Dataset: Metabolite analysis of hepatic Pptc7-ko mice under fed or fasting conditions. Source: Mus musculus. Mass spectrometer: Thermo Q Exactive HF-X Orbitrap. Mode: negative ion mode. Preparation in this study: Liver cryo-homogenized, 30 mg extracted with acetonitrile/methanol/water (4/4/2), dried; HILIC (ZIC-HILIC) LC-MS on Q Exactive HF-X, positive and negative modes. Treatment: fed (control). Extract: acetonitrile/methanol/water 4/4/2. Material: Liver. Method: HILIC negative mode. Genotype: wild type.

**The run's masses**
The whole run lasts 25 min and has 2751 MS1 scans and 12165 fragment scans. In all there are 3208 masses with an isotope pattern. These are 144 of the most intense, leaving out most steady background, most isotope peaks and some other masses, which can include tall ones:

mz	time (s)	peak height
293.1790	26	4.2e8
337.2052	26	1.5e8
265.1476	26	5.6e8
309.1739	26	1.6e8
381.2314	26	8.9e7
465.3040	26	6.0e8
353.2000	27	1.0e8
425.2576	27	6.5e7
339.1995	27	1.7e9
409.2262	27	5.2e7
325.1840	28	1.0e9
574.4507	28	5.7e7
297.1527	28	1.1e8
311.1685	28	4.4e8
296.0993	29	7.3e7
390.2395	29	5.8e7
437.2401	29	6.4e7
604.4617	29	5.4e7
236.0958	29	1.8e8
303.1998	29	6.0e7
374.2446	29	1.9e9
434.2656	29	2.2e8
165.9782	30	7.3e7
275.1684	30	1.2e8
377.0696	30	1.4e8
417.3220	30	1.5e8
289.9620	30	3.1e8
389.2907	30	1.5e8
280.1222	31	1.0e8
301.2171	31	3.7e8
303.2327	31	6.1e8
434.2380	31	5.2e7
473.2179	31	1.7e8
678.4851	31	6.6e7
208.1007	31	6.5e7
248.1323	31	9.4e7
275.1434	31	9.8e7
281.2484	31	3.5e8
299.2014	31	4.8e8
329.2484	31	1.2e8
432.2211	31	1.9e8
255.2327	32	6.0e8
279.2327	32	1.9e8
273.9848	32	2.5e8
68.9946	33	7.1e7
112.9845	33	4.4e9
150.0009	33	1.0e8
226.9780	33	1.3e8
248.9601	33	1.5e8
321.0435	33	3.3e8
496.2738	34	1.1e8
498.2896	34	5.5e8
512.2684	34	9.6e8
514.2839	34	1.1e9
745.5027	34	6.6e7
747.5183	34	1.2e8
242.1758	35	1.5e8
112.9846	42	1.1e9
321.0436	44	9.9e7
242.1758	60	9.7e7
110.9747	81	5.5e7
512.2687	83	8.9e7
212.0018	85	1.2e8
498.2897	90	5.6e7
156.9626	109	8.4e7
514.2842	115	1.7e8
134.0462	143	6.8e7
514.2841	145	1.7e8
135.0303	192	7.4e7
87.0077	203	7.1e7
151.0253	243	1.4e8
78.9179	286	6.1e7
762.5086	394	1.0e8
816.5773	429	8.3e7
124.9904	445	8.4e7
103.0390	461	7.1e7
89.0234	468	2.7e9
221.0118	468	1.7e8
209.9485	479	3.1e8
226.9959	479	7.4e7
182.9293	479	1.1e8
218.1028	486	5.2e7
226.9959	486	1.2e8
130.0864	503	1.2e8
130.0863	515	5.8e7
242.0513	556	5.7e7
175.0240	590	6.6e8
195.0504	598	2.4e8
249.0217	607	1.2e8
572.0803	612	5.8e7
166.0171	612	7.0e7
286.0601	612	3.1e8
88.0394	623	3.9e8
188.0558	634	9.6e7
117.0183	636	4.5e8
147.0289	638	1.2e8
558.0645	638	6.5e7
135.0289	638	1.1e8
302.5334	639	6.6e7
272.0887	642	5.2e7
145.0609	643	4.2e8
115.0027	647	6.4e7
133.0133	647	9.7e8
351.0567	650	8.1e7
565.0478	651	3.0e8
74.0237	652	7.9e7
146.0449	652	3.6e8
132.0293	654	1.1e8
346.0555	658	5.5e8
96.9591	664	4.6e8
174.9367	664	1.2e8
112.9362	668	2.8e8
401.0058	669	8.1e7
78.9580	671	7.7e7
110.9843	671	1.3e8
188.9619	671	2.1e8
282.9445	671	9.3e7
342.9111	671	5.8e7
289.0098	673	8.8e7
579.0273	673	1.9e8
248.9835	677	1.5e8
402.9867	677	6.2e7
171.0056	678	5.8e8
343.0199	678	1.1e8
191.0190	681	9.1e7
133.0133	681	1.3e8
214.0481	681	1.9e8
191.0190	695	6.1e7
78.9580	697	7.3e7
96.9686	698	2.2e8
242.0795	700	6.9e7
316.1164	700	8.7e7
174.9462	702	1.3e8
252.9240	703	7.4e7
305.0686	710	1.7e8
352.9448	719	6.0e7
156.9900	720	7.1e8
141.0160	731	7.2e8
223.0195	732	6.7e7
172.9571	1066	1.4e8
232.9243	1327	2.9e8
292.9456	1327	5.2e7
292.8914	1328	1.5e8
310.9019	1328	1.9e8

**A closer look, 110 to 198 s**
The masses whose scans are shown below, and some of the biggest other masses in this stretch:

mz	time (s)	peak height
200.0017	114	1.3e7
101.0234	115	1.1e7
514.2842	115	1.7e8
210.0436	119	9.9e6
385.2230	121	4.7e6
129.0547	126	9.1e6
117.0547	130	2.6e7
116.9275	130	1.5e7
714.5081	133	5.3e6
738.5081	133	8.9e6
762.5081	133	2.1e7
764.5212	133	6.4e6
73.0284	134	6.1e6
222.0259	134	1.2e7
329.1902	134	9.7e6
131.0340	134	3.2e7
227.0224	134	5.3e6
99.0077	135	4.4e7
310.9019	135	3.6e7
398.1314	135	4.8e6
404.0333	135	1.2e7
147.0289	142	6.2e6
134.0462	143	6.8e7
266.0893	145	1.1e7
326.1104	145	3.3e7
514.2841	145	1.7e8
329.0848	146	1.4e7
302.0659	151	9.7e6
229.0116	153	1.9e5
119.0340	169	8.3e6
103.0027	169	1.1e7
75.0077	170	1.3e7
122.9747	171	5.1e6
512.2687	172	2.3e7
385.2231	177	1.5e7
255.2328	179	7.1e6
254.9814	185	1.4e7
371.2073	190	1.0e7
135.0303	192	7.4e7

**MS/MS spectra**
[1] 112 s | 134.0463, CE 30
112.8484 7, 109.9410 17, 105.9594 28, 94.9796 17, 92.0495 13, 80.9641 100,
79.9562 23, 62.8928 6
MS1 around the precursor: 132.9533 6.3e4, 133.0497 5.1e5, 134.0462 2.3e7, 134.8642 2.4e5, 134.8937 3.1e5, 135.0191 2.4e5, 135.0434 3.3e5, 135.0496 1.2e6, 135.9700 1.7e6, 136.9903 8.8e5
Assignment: Composition C4H8NO4-; not identified further. Possibly formed in the source. Some main peaks are unassigned, so the spectrum may be mixed.

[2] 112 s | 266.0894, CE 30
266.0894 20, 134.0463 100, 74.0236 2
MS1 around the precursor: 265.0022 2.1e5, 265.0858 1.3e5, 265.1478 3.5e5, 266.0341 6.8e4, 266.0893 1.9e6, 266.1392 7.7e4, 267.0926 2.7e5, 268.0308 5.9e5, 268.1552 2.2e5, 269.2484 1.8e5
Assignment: Likely Adenosine, Nc1ncnc2c1ncn2C1OC(CO)C(O)C1O (C10H13N5O4, [M-H]-). Estimated probability 0.79.
Possible structures for C10H13N5O4 [M-H]- (probability): Adenosine, Nc1ncnc2c1ncn2C1OC(CO)C(O)C1O (0.79); not listed (0.21)
Peaks: 134.0463 C5H4N5- deprotonated adenine; 266.0894 C10H12N5O4- (precursor)

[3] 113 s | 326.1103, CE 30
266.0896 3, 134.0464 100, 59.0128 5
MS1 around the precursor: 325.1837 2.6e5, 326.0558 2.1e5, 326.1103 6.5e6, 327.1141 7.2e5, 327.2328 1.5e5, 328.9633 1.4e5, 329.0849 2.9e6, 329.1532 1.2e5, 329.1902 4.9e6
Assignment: Appears at about the same time as scan 2, and the two masses fit one molecule, C10H13N5O4, as [M-H]- there and [M+CH3COO]- here. Likely Adenosine, Nc1ncnc2c1ncn2C1OC(CO)C(O)C1O (C10H13N5O4, [M+CH3COO]-). Estimated probability 0.72. Likely class: Purine nucleosides.
Possible structures for C10H13N5O4 [M+CH3COO]- (probability): Adenosine, Nc1ncnc2c1ncn2C1OC(CO)C(O)C1O (0.72); not listed (0.28)
Peaks: 59.0128 C2H3O2-; 134.0464 C5H4N5- deprotonated adenine

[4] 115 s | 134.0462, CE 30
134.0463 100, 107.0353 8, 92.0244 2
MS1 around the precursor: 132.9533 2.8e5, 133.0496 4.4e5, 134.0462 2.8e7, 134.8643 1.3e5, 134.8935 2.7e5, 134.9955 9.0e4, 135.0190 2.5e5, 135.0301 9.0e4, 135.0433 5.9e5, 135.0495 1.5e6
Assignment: Reads as inorganic or metal-containing ion. This scan alone may not settle the call. Estimated probability 0.78.

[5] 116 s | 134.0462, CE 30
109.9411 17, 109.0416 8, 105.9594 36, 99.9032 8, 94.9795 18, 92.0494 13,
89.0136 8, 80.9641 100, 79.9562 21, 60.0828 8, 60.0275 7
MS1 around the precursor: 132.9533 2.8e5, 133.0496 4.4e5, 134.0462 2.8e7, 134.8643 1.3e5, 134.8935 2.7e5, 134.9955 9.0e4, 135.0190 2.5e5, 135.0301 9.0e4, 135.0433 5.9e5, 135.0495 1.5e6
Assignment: Composition C4H8NO4-; not identified further. Possibly formed in the source. Some main peaks are unassigned, so the spectrum may be mixed.

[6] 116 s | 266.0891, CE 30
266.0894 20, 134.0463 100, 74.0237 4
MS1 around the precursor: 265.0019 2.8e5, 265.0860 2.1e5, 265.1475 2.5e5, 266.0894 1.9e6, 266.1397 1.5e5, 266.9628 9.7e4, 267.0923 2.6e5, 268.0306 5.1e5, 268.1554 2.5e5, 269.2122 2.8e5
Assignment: Likely Adenosine, Nc1ncnc2c1ncn2C1OC(CO)C(O)C1O (C10H13N5O4, [M-H]-). Estimated probability 0.79.
Possible structures for C10H13N5O4 [M-H]- (probability): Adenosine, Nc1ncnc2c1ncn2C1OC(CO)C(O)C1O (0.79); not listed (0.21)
Peaks: 134.0463 C5H4N5- deprotonated adenine; 266.0894 C10H12N5O4- (precursor)

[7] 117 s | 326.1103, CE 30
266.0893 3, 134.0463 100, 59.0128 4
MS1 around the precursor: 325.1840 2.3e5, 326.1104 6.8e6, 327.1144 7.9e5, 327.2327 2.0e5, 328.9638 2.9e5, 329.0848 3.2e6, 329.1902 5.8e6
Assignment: Comes out with scan 2, and together they fit one molecule, C10H13N5O4, as [M-H]- there and [M+CH3COO]- here. Likely Adenosine, Nc1ncnc2c1ncn2C1OC(CO)C(O)C1O (C10H13N5O4, [M+CH3COO]-). Estimated probability 0.72. Likely class: Purine nucleosides.
Possible structures for C10H13N5O4 [M+CH3COO]- (probability): Adenosine, Nc1ncnc2c1ncn2C1OC(CO)C(O)C1O (0.72); not listed (0.28)
Peaks: 59.0128 C2H3O2-; 134.0463 C5H4N5- deprotonated adenine

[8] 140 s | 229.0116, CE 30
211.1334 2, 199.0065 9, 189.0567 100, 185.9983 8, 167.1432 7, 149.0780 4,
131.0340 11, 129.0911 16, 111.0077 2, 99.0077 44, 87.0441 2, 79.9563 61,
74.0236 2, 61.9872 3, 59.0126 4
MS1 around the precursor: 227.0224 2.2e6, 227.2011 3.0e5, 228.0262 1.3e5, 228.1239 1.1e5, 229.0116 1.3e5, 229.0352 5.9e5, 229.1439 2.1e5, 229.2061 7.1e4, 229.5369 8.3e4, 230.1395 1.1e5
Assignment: Not annotated. The spectrum may be mixed.

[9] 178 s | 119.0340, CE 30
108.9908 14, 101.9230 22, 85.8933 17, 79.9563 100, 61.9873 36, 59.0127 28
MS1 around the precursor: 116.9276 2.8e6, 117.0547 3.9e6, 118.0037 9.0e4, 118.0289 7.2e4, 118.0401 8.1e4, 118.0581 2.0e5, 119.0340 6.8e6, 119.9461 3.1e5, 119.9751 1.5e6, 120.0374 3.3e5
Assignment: Precursor loses C2H4O2 to 59.0127.

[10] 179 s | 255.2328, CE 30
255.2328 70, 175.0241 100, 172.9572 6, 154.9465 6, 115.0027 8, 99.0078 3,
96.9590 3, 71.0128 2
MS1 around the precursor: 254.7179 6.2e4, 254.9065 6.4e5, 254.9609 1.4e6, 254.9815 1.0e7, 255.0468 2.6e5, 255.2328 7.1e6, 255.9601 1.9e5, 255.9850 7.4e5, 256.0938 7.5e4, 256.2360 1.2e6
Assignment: Ion formula probably C16H31O2-. The call may need more than this one scan. The spectrum may be mixed.

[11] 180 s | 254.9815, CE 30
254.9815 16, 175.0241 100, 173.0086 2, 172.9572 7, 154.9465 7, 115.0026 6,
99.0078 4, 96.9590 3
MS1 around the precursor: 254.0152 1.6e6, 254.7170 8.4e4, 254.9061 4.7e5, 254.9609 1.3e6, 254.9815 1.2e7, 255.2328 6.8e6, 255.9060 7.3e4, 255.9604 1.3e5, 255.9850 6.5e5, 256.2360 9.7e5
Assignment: Likely formula C6H8O9S ([M-H]-, ion C6H7O9S-). Estimated probability 0.97.
Possible structures for C6H8O9S [M-H]- (probability): ascorbic acid 2-sulfate, O=C1OC(C(O)CO)C(O)=C1OS(=O)(=O)O (0.26); Ascorbic acid 3-sulfate, O=C1OC(C(O)CO)C(OS(=O)(=O)O)=C1O (0.08); not listed (0.66)
Peaks: 115.0026 C4H3O4-; 175.0241 C6H7O6- (SO3 lost); 254.9815 C6H7O9S- (precursor)

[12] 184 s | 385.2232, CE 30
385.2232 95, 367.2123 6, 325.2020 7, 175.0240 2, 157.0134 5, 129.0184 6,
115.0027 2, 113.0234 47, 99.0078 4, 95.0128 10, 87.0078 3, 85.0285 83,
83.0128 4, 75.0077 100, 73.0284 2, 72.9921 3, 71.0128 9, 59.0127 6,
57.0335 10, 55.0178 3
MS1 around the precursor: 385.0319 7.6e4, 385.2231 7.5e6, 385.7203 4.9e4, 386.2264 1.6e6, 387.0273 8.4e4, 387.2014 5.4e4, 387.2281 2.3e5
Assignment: Likely formula C20H34O7 ([M-H]-, ion C20H33O7-). Estimated probability 0.99.
Peaks: 57.0335 C3H5O-; 59.0127 C2H3O2-; 71.0128 C3H3O2-; 75.0077 C2H3O3-; 83.0128 C4H3O2-; 85.0285 C4H5O2-; 95.0128 C5H3O2-; 99.0078 C4H3O3-; 113.0234 C5H5O3-; 129.0184 C5H5O4-; 157.0134 C6H5O5-; 367.2123 C20H31O6- (H2O lost); 385.2232 C20H33O7- (precursor)

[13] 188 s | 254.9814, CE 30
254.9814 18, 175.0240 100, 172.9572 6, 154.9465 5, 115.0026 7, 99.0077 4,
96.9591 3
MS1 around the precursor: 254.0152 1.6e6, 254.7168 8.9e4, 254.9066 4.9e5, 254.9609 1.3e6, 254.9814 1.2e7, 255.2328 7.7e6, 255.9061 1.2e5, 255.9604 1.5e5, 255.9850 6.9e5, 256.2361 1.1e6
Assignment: Likely formula C6H8O9S ([M-H]-, ion C6H7O9S-). Estimated probability 0.98.
Possible structures for C6H8O9S [M-H]- (probability): ascorbic acid 2-sulfate, O=C1OC(C(O)CO)C(O)=C1OS(=O)(=O)O (0.26); Ascorbic acid 3-sulfate, O=C1OC(C(O)CO)C(OS(=O)(=O)O)=C1O (0.08); not listed (0.66)
Peaks: 115.0026 C4H3O4-; 175.0240 C6H7O6- (SO3 lost); 254.9814 C6H7O9S- (precursor)

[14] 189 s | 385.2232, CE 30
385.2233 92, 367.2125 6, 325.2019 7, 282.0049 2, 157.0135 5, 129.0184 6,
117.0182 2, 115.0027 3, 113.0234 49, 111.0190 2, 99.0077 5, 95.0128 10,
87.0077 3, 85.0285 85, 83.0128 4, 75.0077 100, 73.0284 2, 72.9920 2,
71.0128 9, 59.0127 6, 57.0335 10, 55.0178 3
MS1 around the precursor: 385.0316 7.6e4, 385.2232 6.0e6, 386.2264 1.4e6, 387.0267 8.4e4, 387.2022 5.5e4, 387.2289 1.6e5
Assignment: Likely formula C20H34O7 ([M-H]-, ion C20H33O7-). Estimated probability 0.99.
Peaks: 57.0335 C3H5O-; 59.0127 C2H3O2-; 71.0128 C3H3O2-; 75.0077 C2H3O3-; 83.0128 C4H3O2-; 85.0285 C4H5O2-; 95.0128 C5H3O2-; 99.0077 C4H3O3-; 113.0234 C5H5O3-; 129.0184 C5H5O4-; 157.0135 C6H5O5-; 385.2233 C20H33O7- (precursor)

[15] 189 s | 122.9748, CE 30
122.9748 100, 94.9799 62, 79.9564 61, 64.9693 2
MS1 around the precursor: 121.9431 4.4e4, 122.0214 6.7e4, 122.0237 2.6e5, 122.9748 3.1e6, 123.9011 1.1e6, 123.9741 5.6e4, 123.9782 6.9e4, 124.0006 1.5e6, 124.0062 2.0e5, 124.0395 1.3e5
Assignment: Likely formula C2H4O4S ([M-H]-, ion C2H3O4S-). Estimated probability 1.00. Likely class: Organic sulfonic acids and derivatives.
Possible structures for C2H4O4S [M-H]- (probability): Sulfoacetaldehyde, O=CCS(=O)(=O)O (0.39); oxirane-2-sulfonic acid, O=S(=O)(O)C1CO1 (0.04); not listed (0.57)
Peaks: 94.9799 CH3O3S- (CO lost); 122.9748 C2H3O4S- (precursor)

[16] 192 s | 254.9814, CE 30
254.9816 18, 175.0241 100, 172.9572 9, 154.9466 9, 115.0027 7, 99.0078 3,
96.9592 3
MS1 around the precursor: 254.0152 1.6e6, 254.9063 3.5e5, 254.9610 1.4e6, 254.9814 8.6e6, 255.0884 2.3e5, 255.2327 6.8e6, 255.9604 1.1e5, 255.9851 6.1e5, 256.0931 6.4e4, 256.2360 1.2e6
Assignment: Likely formula C6H8O9S ([M-H]-, ion C6H7O9S-). Estimated probability 0.97.
Possible structures for C6H8O9S [M-H]- (probability): ascorbic acid 2-sulfate, O=C1OC(C(O)CO)C(O)=C1OS(=O)(=O)O (0.26); Ascorbic acid 3-sulfate, O=C1OC(C(O)CO)C(OS(=O)(=O)O)=C1O (0.08); not listed (0.66)
Peaks: 115.0027 C4H3O4-; 175.0241 C6H7O6- (SO3 lost); 254.9816 C6H7O9S- (precursor)

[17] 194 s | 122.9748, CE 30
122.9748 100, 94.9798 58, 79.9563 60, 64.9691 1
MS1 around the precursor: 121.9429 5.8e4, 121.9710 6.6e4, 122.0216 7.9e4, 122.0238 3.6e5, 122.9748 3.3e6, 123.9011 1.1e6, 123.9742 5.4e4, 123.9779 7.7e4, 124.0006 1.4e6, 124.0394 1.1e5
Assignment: Likely formula C2H4O4S ([M-H]-, ion C2H3O4S-). Estimated probability 1.00. Likely class: Organic sulfonic acids and derivatives.
Possible structures for C2H4O4S [M-H]- (probability): Sulfoacetaldehyde, O=CCS(=O)(=O)O (0.39); oxirane-2-sulfonic acid, O=S(=O)(O)C1CO1 (0.04); not listed (0.57)
Peaks: 94.9798 CH3O3S- (CO lost); 122.9748 C2H3O4S- (precursor)

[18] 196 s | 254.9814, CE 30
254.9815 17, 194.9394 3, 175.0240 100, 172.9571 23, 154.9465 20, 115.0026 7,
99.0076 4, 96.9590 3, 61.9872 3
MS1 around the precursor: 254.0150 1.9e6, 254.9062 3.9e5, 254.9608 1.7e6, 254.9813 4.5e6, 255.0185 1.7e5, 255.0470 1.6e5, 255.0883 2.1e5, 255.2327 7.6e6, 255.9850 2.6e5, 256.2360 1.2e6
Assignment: Likely formula C6H8O9S ([M-H]-, ion C6H7O9S-). Estimated probability 0.94.
Possible structures for C6H8O9S [M-H]- (probability): ascorbic acid 2-sulfate, O=C1OC(C(O)CO)C(O)=C1OS(=O)(=O)O (0.26); Ascorbic acid 3-sulfate, O=C1OC(C(O)CO)C(OS(=O)(=O)O)=C1O (0.08); not listed (0.66)
Peaks: 115.0026 C4H3O4-; 175.0240 C6H7O6- (SO3 lost); 254.9815 C6H7O9S- (precursor)

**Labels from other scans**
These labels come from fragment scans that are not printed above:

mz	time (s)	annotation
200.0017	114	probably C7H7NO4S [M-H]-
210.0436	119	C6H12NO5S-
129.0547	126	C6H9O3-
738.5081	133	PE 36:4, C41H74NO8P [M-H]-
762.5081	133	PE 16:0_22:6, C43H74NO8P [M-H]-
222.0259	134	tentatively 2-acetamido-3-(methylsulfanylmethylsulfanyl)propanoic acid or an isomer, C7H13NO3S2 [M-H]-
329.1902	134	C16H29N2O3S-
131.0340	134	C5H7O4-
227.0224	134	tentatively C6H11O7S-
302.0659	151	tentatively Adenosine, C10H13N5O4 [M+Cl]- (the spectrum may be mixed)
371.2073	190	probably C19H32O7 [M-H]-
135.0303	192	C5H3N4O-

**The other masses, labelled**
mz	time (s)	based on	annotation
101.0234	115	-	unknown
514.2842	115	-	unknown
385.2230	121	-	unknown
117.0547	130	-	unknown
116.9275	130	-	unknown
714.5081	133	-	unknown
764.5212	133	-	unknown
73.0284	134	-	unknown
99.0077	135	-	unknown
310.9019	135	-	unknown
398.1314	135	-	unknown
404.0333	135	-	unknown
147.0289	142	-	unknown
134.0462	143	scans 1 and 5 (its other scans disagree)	probably C4H8NO4- (the spectrum may be mixed)
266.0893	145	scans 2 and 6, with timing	probably [M-H]- of the molecule that gives 326.1104 (likely Adenosine)
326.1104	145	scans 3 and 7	likely Adenosine, C10H13N5O4 [M+CH3COO]-
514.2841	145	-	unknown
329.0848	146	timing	probably [M+NO3]- of the molecule that gives 326.1104 (likely Adenosine)
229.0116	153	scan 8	unknown
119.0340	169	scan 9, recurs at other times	unknown (perhaps background, or a peak's tail)
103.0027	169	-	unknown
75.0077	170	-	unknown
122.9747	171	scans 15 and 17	probably C2H4O4S [M-H]-
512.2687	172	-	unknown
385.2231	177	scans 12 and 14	probably C20H34O7 [M-H]-
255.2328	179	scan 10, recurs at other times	tentatively C16H31O2- (the spectrum may be mixed) (perhaps background, or a peak's tail)
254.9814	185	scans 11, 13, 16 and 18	probably C6H8O9S [M-H]-

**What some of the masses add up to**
- At 145 s, 3 masses probably come from one molecule, likely Adenosine (C10H13N5O4): 326.1104 [M+CH3COO]-, 266.0893 [M-H]- and 329.0848 [M+NO3]-.